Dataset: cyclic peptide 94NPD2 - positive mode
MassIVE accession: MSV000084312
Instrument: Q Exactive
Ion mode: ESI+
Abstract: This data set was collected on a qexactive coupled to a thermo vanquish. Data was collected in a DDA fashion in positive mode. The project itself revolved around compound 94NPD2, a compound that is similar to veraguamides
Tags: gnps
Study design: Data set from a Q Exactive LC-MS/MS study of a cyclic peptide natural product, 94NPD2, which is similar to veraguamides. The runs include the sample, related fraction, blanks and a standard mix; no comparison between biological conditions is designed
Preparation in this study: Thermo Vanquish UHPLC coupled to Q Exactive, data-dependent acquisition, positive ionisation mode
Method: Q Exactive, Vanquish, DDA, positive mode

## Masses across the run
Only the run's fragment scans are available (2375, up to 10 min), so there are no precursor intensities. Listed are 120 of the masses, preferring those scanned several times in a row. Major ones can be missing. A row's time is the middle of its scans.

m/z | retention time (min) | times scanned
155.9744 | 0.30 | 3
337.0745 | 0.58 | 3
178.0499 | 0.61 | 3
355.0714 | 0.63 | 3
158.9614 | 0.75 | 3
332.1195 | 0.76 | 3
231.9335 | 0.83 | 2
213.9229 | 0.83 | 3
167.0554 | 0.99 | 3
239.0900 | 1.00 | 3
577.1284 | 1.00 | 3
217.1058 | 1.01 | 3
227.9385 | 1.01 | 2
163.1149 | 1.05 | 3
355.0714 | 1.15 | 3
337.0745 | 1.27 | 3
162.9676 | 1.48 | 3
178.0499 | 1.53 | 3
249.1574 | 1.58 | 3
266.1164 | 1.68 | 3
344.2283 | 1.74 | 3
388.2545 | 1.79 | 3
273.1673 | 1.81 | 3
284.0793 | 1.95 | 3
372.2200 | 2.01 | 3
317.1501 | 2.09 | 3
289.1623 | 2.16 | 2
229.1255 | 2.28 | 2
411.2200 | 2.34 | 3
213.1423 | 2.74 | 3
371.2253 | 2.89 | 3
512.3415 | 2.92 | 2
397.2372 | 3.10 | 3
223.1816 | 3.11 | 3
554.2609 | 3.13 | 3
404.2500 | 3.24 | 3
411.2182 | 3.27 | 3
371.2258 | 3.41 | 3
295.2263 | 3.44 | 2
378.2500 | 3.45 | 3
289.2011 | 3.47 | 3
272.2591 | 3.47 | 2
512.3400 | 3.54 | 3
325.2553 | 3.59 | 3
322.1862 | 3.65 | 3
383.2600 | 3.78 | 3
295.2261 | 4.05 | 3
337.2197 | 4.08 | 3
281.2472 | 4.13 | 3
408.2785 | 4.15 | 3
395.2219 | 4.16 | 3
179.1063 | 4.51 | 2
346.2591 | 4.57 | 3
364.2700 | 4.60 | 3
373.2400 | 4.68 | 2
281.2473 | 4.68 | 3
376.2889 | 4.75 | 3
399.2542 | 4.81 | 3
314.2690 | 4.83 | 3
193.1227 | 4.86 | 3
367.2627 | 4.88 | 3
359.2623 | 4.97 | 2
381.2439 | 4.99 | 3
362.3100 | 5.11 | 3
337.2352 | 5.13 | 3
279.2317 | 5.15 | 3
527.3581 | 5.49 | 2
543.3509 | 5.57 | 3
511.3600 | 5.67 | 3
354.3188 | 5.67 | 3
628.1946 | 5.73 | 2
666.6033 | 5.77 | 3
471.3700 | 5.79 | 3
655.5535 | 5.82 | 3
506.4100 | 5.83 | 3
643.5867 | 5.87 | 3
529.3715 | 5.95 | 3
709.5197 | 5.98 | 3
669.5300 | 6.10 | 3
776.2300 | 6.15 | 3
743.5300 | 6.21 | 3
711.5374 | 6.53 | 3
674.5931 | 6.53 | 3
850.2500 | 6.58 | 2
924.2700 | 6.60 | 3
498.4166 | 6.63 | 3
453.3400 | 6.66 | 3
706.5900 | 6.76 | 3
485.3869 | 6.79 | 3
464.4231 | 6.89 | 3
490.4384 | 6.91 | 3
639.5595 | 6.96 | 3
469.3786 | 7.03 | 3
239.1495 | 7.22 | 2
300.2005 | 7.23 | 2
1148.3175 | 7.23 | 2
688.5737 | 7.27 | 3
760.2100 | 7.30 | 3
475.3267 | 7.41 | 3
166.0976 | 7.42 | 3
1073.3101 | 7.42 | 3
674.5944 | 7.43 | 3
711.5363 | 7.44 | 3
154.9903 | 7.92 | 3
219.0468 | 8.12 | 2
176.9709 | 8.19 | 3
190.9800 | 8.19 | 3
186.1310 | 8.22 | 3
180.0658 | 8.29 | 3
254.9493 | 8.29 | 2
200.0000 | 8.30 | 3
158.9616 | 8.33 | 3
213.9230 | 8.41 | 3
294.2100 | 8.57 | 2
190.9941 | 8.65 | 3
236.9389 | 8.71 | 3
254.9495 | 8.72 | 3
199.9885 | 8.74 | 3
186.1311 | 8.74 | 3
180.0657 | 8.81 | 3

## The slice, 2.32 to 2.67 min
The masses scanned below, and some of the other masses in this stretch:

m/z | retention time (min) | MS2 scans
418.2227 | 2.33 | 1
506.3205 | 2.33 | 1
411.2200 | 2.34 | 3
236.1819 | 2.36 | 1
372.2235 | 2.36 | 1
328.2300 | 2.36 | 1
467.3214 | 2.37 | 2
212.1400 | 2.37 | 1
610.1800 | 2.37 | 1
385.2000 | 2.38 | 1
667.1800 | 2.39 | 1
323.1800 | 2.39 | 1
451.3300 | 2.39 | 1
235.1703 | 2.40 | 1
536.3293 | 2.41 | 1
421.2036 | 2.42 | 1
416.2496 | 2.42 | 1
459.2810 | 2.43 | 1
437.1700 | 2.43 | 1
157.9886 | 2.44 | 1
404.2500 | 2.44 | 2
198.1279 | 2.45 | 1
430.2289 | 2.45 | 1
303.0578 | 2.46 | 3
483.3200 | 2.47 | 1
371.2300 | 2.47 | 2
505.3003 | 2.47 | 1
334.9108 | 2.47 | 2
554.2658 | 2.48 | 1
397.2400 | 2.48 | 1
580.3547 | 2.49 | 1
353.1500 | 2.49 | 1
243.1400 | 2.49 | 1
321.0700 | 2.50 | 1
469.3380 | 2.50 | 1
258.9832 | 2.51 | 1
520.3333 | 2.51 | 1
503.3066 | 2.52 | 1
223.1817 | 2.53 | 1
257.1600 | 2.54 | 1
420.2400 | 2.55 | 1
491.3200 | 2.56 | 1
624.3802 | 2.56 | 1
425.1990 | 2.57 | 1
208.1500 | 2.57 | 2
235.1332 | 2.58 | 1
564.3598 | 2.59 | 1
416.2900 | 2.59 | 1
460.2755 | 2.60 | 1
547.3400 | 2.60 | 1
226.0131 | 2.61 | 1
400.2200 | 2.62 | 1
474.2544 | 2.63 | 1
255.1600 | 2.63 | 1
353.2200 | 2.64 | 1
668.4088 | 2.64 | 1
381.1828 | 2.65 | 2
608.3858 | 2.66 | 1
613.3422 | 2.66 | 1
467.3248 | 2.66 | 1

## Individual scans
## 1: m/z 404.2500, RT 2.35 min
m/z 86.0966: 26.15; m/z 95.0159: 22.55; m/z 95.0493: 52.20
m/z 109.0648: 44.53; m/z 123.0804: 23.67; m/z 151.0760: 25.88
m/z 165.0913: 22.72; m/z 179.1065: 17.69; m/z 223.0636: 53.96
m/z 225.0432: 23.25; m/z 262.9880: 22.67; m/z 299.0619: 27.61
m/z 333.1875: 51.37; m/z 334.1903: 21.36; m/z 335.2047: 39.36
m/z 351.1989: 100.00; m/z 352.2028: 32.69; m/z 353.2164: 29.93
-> Fragments with one fitting formula: 86.0966 C5H12N+. Commonly read as 86.0966 (leucine or isoleucine immonium), though other structures fit.

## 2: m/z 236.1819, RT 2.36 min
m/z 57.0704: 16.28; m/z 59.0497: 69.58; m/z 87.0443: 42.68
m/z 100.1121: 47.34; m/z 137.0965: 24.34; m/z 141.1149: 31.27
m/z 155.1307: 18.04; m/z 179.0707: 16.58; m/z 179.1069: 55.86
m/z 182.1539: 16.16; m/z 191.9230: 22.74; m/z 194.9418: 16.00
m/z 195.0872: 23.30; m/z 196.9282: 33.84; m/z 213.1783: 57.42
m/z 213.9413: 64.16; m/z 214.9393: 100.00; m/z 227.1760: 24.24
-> Unassigned.

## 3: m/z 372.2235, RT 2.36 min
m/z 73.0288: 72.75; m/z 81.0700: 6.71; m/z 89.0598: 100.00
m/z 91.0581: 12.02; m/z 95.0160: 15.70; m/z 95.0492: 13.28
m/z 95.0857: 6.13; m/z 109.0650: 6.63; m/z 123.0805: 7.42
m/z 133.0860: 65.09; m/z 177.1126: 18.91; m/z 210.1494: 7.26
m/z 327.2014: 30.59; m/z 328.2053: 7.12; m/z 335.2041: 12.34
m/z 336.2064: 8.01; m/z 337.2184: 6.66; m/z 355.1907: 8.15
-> C15H34NO9+; most likely C15H30O9 as [M+NH4]+. No structure assigned. Likely class: Carboxylic acids and derivatives.
Assigned peaks: 73.0288 C3H5O2+ | 81.0700 C6H9+ | 89.0598 C4H9O2+ | 95.0492 C6H7O+ | 95.0857 C7H11+ | 109.0650 C7H9O+ | 123.0805 C8H11O+ | 133.0860 C6H13O3+ | 177.1126 C8H17O4+ loss of C7H17NO5 | 210.1494 C12H20NO2+ | 327.2014 C14H31O8+ loss of CH3NO
Possible structures for C15H30O9 [M+NH4]+ (probability): O=COCCOCCOCCOCCOCCOCCOCCO (in silico): 22% | O=C(O)CCOCCOCCOCCOCCOCCOCCO: 5% | other: 73%

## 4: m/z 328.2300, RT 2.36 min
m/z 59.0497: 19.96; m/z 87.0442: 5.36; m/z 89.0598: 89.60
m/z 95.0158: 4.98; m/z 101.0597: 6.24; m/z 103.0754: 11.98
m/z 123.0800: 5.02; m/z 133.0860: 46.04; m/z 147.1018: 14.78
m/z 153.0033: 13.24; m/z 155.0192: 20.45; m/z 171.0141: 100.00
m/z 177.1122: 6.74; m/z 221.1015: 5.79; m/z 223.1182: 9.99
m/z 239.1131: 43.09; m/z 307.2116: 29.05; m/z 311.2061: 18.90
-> Fragments with one fitting formula: 89.0598 C4H9O2+, 87.0442 C4H7O2+, 59.0497 C3H7O+. Commonly read as 89.0598 (polyethylene glycol unit), though other structures fit.

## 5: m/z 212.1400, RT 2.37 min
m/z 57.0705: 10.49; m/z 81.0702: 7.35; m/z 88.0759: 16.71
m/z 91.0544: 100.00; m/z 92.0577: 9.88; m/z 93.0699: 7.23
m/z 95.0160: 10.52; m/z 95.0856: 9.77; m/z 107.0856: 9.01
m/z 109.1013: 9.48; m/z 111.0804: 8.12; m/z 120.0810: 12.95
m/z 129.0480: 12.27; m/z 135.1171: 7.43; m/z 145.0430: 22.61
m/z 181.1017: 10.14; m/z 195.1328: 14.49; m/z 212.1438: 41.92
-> Fragments with one fitting formula: 135.1171 C10H15+, 120.0810 C8H10N+, 109.1013 C8H13+, 107.0856 C8H11+, 95.0856 C7H11+, 93.0699 C7H9+, 91.0544 C7H7+, 88.0759 C4H10NO+, 81.0702 C6H9+, 57.0705 C4H9+. Commonly read as 91.0544 (benzyl or tropylium), though other structures fit.

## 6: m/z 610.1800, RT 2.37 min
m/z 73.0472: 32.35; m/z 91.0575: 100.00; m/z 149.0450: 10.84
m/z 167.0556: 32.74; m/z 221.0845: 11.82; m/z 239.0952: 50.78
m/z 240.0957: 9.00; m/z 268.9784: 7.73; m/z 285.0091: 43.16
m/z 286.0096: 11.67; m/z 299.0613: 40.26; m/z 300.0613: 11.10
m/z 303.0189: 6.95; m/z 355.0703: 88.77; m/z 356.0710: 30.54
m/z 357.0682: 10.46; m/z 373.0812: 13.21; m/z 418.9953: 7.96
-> Reads as siloxane background ion.

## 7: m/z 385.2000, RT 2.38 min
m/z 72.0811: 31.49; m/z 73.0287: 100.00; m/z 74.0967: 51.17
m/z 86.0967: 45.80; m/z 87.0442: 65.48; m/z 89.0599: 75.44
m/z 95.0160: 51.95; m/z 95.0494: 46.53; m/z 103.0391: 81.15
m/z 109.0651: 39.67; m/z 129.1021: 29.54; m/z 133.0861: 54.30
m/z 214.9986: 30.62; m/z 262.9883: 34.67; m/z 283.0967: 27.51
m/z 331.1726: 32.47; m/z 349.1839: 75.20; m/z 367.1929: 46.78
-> Fragments with one fitting formula: 109.0651 C7H9O+, 103.0391 C4H7O3+, 89.0599 C4H9O2+, 87.0442 C4H7O2+, 86.0967 C5H12N+, 74.0967 C4H12N+, 73.0287 C3H5O2+, 72.0811 C4H10N+. Commonly read as 89.0599 (polyethylene glycol unit), 86.0967 (leucine or isoleucine immonium), though other structures fit.

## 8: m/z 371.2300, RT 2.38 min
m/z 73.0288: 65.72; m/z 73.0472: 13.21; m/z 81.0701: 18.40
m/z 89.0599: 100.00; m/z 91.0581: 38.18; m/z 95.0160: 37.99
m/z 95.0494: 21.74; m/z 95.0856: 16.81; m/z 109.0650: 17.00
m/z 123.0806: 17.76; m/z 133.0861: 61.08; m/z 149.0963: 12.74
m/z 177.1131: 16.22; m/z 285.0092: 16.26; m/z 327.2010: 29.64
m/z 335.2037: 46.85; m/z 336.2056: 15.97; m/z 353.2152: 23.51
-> Tentative composition C17H31N4O5+. The call may need more than this one scan.
Assigned peaks: 73.0288 C3H5O2+ | 81.0701 C6H9+ | 95.0494 C6H7O+ | 95.0856 C7H11+ | 109.0650 C7H9O+ | 123.0806 C8H11O+ | 149.0963 C10H13O+ | 327.2010 C15H27N4O4+ loss of C2H4O

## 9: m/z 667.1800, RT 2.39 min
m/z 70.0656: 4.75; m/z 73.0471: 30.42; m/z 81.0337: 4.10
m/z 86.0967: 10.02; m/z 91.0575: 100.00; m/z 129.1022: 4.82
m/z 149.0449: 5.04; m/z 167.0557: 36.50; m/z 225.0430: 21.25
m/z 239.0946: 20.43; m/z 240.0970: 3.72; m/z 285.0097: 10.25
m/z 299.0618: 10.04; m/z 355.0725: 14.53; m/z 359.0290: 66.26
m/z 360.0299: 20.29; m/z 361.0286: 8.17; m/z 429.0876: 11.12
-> Reads as siloxane background ion.

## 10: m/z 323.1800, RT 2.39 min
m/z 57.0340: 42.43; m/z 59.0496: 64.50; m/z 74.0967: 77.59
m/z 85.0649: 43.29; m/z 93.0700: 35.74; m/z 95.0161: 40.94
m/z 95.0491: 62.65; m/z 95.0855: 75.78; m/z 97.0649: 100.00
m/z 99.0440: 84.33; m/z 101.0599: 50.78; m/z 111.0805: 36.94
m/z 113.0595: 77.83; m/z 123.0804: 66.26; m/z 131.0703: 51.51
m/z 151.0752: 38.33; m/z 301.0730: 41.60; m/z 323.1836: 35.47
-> Fragments with one fitting formula: 95.0855 C7H11+, 93.0700 C7H9+, 74.0967 C4H12N+, 59.0496 C3H7O+, 57.0340 C3H5O+. Formula candidates: C13H27N2O7+, score 0.08.

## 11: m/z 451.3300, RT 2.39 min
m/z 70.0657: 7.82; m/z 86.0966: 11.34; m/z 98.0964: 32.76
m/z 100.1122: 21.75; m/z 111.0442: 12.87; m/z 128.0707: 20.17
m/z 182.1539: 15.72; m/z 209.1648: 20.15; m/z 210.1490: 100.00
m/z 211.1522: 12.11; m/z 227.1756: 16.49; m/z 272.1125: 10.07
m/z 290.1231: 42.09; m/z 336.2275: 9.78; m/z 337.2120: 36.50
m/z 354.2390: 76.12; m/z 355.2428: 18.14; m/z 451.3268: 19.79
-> C24H43N4O4+; most likely C24H42N4O4 as [M+H]+. No structure assigned. Likely class: Lactams.
Assigned peaks: 70.0657 C4H8N+ | 86.0966 C5H12N+ | 98.0964 C6H12N+ | 100.1122 C6H14N+ | 111.0442 C6H7O2+ | 128.0707 C6H10NO2+ | 182.1539 C11H20NO+ | 209.1648 C12H21N2O+ | 210.1490 C12H20NO2+ | 227.1756 C12H23N2O2+ | 336.2275 C18H30N3O3+ loss of C6H13NO | 337.2120 C18H29N2O4+ loss of C6H14N2 | 354.2390 C18H32N3O4+ loss of C6H11N | 451.3268 C24H43N4O4+ (precursor)
Possible structures for C24H42N4O4 [M+H]+ (probability): O=C1CCCCC(=O)NCCCCCCNC(=O)CCCCC(=O)NCCCCC=CN1 (in silico): 15% | other: 85%

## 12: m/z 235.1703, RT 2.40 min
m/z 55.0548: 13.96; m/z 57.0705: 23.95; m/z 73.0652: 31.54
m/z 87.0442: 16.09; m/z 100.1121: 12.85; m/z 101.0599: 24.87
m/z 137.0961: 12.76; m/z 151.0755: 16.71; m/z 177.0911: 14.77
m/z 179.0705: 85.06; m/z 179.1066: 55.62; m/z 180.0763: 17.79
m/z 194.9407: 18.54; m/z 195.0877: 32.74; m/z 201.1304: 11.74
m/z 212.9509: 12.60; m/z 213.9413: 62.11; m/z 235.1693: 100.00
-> Tentative composition C15H23O2+. A better scan would help confirm this.

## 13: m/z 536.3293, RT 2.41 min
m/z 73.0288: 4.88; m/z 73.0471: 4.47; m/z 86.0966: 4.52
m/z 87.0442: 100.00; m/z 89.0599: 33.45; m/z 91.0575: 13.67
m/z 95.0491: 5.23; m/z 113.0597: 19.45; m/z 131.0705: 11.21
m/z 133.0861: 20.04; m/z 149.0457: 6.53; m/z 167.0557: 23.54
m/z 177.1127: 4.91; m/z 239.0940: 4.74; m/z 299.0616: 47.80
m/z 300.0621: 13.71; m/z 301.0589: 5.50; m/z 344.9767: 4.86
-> C22H50NO13+; most likely C22H46O13 as [M+NH4]+. No structure assigned.
Assigned peaks: 73.0288 C3H5O2+ | 87.0442 C4H7O2+ | 89.0599 C4H9O2+ | 95.0491 C6H7O+ | 113.0597 C6H9O2+ | 131.0705 C6H11O3+ | 133.0861 C6H13O3+ | 167.0557 C5H11O6+ | 177.1127 C8H17O4+

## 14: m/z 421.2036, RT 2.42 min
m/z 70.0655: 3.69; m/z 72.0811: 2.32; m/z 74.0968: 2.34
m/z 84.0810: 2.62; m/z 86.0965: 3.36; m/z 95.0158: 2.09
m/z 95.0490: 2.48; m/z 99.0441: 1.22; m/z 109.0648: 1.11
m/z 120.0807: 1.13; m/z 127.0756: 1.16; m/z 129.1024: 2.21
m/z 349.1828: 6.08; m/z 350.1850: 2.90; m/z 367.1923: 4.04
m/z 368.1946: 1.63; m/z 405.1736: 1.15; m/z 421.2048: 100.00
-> Fragments with one fitting formula: 120.0807 C8H10N+, 86.0965 C5H12N+, 84.0810 C5H10N+, 74.0968 C4H12N+, 72.0811 C4H10N+, 70.0655 C4H8N+. Commonly read as 120.0807 (phenylalanine immonium), 86.0965 (leucine or isoleucine immonium), 84.0810 (lysine or pipecolate immonium), though other structures fit.

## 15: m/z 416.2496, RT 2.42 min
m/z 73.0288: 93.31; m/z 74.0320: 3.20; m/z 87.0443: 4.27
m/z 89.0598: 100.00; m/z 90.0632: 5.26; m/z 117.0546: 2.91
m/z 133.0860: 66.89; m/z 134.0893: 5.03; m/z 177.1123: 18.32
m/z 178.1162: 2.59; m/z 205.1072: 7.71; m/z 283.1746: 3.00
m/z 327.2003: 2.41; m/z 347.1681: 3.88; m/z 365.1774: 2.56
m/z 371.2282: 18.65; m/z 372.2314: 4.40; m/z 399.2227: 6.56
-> C17H38NO10+; most likely C17H34O10 as [M+NH4]+. No structure assigned. Likely class: Carboxylic acids and derivatives.
Assigned peaks: 73.0288 C3H5O2+ | 87.0443 C4H7O2+ | 89.0598 C4H9O2+ | 133.0860 C6H13O3+ | 177.1123 C8H17O4+ | 205.1072 C9H17O5+ | 371.2282 C16H35O9+ loss of CH3NO | 399.2227 C17H35O10+ loss of NH3
Possible structures for C17H34O10 [M+NH4]+ (probability): O=COCCOCCOCCOCCOCCOCCOCCOCCO (in silico): 21% | other: 79%

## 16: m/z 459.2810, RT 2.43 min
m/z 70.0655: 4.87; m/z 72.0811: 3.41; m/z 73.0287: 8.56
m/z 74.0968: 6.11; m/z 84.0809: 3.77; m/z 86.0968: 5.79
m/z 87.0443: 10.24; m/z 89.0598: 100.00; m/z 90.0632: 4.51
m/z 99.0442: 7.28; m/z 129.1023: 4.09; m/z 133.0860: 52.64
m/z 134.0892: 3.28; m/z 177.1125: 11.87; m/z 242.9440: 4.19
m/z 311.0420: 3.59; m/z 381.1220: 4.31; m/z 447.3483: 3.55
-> Likely decaethylene glycol, OCCOCCOCCOCCOCCOCCOCCOCCOCCOCCO (C20H42O11, [M+H]+). Likely class: Organooxygen compounds.
Assigned peaks: 73.0287 C3H5O2+ | 87.0443 C4H7O2+ | 89.0598 C4H9O2+ | 99.0442 C5H7O2+ | 133.0860 C6H13O3+ | 177.1125 C8H17O4+
Possible structures for C20H42O11 [M+H]+ (probability): decaethylene glycol, OCCOCCOCCOCCOCCOCCOCCOCCOCCOCCO: 89% | other: 11%

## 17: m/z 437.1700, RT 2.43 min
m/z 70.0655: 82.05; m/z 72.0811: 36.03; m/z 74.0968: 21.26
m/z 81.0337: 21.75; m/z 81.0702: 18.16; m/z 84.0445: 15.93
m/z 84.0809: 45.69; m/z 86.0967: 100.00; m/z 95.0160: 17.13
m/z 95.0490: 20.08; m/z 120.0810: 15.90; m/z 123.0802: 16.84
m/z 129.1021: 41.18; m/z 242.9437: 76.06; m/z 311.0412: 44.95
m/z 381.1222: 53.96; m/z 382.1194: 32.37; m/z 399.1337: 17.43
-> Fragments with one fitting formula: 120.0810 C8H10N+, 86.0967 C5H12N+, 84.0809 C5H10N+, 84.0445 C4H6NO+, 81.0702 C6H9+, 74.0968 C4H12N+, 72.0811 C4H10N+, 70.0655 C4H8N+. Commonly read as 120.0810 (phenylalanine immonium), 86.0967 (leucine or isoleucine immonium), 84.0809 (lysine or pipecolate immonium), though other structures fit.

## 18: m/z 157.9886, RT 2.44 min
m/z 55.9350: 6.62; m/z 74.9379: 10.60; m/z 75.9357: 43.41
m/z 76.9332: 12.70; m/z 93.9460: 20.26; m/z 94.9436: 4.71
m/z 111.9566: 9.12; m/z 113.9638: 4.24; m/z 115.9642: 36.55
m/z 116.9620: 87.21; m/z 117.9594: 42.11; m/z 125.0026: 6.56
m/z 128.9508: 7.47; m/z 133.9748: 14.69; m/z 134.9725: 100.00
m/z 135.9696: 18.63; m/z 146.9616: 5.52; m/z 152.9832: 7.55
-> Reads as inorganic or metal-containing ion.

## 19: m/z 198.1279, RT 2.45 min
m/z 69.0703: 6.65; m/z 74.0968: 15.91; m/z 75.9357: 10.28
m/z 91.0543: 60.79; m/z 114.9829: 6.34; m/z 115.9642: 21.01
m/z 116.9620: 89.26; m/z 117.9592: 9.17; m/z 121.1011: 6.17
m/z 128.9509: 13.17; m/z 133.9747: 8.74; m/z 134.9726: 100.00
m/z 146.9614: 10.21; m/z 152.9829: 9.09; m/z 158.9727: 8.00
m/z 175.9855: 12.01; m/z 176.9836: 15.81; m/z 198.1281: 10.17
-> Tentative composition C14H16N+. Some main peaks are unassigned, so the spectrum may be mixed.

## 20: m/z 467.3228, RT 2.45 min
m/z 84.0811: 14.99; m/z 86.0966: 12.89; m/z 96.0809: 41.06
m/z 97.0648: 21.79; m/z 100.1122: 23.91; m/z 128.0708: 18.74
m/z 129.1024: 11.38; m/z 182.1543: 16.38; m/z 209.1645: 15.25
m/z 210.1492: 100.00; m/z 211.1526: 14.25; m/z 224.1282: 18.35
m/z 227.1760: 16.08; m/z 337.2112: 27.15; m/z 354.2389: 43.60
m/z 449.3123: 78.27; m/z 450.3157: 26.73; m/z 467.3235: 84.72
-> C24H43N4O5+; most likely C24H42N4O5 as [M+H]+. No structure assigned. Likely class: Lactams.
Assigned peaks: 84.0811 C5H10N+ | 86.0966 C5H12N+ | 96.0809 C6H10N+ | 97.0648 C6H9O+ | 100.1122 C6H14N+ | 128.0708 C6H10NO2+ | 129.1024 C6H13N2O+ | 182.1543 C11H20NO+ | 209.1645 C12H21N2O+ | 210.1492 C12H20NO2+ | 224.1282 C12H18NO3+ | 227.1760 C12H23N2O2+ | 337.2112 C18H29N2O4+ loss of C6H14N2O | 354.2389 C18H32N3O4+ loss of C6H11NO | 449.3123 C24H41N4O4+ loss of H2O | 467.3235 C24H43N4O5+ (precursor)

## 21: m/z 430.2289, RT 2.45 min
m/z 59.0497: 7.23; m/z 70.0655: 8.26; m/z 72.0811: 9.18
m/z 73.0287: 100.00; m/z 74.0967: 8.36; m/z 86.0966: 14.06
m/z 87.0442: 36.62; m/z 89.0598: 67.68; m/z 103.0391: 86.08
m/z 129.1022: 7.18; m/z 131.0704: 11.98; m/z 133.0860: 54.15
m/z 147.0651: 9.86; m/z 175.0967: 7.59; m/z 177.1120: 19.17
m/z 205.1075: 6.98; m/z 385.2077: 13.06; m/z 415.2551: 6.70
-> C17H36NO11+; most likely C17H32O11 as [M+NH4]+. No structure assigned. Likely class: Carboxylic acids and derivatives.
Assigned peaks: 59.0497 C3H7O+ | 73.0287 C3H5O2+ | 87.0442 C4H7O2+ | 89.0598 C4H9O2+ | 103.0391 C4H7O3+ | 131.0704 C6H11O3+ | 133.0860 C6H13O3+ | 147.0651 C6H11O4+ | 175.0967 C8H15O4+ | 177.1120 C8H17O4+ | 205.1075 C9H17O5+ | 385.2077 C16H33O10+ loss of CH3NO
Possible structures for C17H32O11 [M+NH4]+ (probability): O=COCCOCCOCCOCCOCCOCCOCCOCC(=O)O (in silico): 9% | COC(=O)COCCOCCOCCOCCOCCOCCOCC(=O)O: 4% | other: 87%

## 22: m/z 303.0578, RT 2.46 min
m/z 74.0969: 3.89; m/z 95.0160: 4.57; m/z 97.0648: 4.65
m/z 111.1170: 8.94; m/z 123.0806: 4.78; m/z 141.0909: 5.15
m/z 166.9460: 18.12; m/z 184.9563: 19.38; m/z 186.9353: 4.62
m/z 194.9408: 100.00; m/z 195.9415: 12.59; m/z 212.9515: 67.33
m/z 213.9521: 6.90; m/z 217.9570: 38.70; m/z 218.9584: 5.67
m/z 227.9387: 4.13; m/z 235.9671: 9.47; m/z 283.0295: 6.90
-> Reads as inorganic or metal-containing ion.

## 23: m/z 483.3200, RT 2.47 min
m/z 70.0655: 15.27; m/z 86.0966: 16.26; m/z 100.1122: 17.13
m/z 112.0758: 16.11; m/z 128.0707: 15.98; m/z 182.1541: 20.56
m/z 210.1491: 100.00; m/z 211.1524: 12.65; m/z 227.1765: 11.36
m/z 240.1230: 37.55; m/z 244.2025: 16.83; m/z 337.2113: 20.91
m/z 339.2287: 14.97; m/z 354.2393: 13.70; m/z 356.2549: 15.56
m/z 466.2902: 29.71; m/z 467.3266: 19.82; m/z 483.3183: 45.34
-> C24H43N4O6+; most likely C24H42N4O6 as [M+H]+. No structure assigned.
Assigned peaks: 70.0655 C4H8N+ | 86.0966 C5H12N+ | 100.1122 C6H14N+ | 112.0758 C6H10NO+ | 128.0707 C6H10NO2+ | 182.1541 C11H20NO+ | 210.1491 C12H20NO2+ | 227.1765 C12H23N2O2+ | 240.1230 C12H18NO4+ | 244.2025 C12H26N3O2+ | 337.2113 C18H29N2O4+ loss of C6H14N2O2 | 339.2287 C18H31N2O4+ loss of C6H12N2O2 | 354.2393 C18H32N3O4+ loss of C6H11NO2 | 356.2549 C18H34N3O4+ loss of C6H9NO2 | 466.2902 C24H40N3O6+ loss of NH3 | 483.3183 C24H43N4O6+ (precursor)

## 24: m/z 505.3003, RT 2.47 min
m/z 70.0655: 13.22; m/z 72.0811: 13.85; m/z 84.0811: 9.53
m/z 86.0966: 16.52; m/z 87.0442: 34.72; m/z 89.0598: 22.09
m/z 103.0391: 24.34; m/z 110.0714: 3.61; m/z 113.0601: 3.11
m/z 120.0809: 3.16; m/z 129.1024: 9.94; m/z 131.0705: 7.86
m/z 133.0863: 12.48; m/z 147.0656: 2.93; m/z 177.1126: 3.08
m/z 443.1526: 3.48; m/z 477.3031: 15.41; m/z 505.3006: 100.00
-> Elutes with scan 23, and together they fit one molecule, C24H42N4O6, as [M+H]+ there and [M+Na]+ here. The ion is then C24H42N4NaO6+.
Assigned peaks: 70.0655 C4H8N+ | 72.0811 C4H10N+ | 84.0811 C5H10N+ | 86.0966 C5H12N+ | 87.0442 C4H7O2+ | 103.0391 C4H7O3+ | 110.0714 C5H8N3+ | 113.0601 C6H9O2+ | 120.0809 C8H10N+ | 129.1024 C6H13N2O+ | 131.0705 C6H11O3+ | 147.0656 C6H11O4+ | 477.3031 C23H42N4NaO5+ loss of CO | 505.3006 C24H42N4NaO6+ (precursor)

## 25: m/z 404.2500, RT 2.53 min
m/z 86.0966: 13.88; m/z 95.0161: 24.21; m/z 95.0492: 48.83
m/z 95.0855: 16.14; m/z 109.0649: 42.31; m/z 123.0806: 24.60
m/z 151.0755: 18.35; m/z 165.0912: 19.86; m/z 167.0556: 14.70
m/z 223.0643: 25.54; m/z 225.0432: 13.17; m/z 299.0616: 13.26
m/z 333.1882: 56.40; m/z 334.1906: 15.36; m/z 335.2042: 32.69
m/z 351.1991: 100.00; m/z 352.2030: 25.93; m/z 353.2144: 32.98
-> Fragments with one fitting formula: 95.0855 C7H11+, 86.0966 C5H12N+.

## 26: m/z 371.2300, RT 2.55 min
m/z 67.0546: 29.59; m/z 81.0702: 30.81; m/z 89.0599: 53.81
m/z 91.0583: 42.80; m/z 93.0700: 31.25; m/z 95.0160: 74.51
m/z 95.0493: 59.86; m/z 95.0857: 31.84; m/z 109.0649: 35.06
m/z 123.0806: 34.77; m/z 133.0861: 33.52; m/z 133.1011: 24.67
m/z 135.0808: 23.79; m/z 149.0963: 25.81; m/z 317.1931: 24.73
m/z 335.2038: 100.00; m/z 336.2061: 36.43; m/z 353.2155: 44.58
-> Fragments with one fitting formula: 135.0808 C9H11O+, 133.1011 C10H13+, 95.0857 C7H11+, 93.0700 C7H9+, 89.0599 C4H9O2+, 81.0702 C6H9+, 67.0546 C5H7+. Commonly read as 89.0599 (polyethylene glycol unit), though other structures fit.

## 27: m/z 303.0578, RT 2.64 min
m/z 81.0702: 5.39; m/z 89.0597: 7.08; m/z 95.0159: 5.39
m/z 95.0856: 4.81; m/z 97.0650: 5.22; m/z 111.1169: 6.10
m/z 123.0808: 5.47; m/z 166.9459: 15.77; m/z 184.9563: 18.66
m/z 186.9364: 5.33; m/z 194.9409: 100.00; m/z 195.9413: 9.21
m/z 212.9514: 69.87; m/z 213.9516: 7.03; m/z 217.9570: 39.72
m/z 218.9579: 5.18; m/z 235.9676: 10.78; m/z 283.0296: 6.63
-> Reads as inorganic or metal-containing ion.

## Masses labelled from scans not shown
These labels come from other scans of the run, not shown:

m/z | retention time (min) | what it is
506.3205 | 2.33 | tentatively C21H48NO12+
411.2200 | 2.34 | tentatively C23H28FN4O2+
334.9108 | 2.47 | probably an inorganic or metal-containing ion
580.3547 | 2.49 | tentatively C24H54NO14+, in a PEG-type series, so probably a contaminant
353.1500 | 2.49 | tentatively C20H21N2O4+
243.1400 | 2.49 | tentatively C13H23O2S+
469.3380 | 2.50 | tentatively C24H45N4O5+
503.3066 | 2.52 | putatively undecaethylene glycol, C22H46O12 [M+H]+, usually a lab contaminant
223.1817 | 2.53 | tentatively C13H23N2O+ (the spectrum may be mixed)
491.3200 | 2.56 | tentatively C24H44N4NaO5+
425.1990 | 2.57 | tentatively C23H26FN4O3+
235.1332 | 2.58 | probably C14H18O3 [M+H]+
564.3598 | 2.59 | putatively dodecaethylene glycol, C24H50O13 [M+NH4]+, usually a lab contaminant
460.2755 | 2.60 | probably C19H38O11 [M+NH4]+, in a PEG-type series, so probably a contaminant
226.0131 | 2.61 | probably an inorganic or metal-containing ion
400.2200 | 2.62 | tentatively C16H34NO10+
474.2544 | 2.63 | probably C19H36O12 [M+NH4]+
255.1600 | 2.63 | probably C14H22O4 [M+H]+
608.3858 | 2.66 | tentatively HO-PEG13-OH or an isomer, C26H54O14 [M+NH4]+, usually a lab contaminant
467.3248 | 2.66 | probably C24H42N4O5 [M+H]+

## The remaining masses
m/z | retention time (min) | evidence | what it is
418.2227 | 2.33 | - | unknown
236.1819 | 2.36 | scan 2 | unknown
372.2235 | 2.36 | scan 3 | probably C15H30O9 [M+NH4]+, in a PEG-type series, so probably a contaminant
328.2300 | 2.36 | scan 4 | unknown
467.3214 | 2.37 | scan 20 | probably C24H42N4O5 [M+H]+
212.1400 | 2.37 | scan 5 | unknown
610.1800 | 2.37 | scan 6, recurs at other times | probably a siloxane background ion (perhaps background, or a peak's tail)
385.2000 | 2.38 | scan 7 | unknown
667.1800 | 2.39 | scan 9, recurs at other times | probably a siloxane background ion (perhaps background, or a peak's tail)
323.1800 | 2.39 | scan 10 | unknown
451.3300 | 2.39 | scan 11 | probably C24H42N4O4 [M+H]+
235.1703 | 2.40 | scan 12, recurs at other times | tentatively C15H23O2+ (perhaps background, or a peak's tail)
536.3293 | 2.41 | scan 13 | probably C22H46O13 [M+NH4]+, in a PEG-type series, so probably a contaminant
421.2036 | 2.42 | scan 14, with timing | probably [M+Na]+ of the molecule that gives 416.2496 (C17H34O10), in a PEG-type series, so probably a contaminant
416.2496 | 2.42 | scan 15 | probably C17H34O10 [M+NH4]+, in a PEG-type series, so probably a contaminant
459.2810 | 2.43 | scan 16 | likely decaethylene glycol, C20H42O11 [M+H]+, usually a lab contaminant
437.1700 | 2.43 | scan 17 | unknown
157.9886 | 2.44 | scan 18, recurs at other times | probably an inorganic or metal-containing ion (perhaps background, or a peak's tail)
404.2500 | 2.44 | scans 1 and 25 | unknown
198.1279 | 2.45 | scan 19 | tentatively C14H16N+ (the spectrum may be mixed)
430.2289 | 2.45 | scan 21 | probably C17H32O11 [M+NH4]+
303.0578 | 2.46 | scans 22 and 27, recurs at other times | probably an inorganic or metal-containing ion (perhaps background, or a peak's tail)
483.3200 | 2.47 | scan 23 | probably C24H42N4O6 [M+H]+
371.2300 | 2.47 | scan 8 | tentatively C17H31N4O5+
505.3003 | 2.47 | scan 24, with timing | probably [M+Na]+ of the molecule that gives 483.3200 (C24H42N4O6)
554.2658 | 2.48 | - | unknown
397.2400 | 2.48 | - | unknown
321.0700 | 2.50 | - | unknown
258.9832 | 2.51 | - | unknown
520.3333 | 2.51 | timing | probably [M+NH4]+ of the molecule that gives 503.3066 (putatively undecaethylene glycol), usually a lab contaminant
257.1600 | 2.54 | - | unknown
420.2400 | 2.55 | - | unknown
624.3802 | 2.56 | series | likely an ethoxylated polymer, in a series with steps of C2H4O
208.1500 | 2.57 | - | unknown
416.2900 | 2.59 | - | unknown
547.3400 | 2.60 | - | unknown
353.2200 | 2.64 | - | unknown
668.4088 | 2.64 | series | likely an ethoxylated polymer, in a series with steps of C2H4O
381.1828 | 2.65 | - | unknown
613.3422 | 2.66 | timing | probably [M+Na]+ of the molecule that gives 608.3858 (tentatively HO-PEG13-OH or an isomer), usually a lab contaminant

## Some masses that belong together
- At 2.42 min, 2 masses probably come from one molecule, C17H34O10, in a PEG-type series, so probably a contaminant: 416.2496 [M+NH4]+ and 421.2036 [M+Na]+.
- At 2.47 min, 2 masses probably come from one molecule, C24H42N4O6: 483.3200 [M+H]+ and 505.3003 [M+Na]+.
- At 2.52 min, 2 masses probably come from one molecule, putatively undecaethylene glycol (C22H46O12), usually a lab contaminant: 503.3066 [M+H]+ and 520.3333 [M+NH4]+.
- At 2.66 min, 2 masses probably come from one molecule, tentatively HO-PEG13-OH or an isomer (C26H54O14), usually a lab contaminant: 608.3858 [M+NH4]+ and 613.3422 [M+Na]+.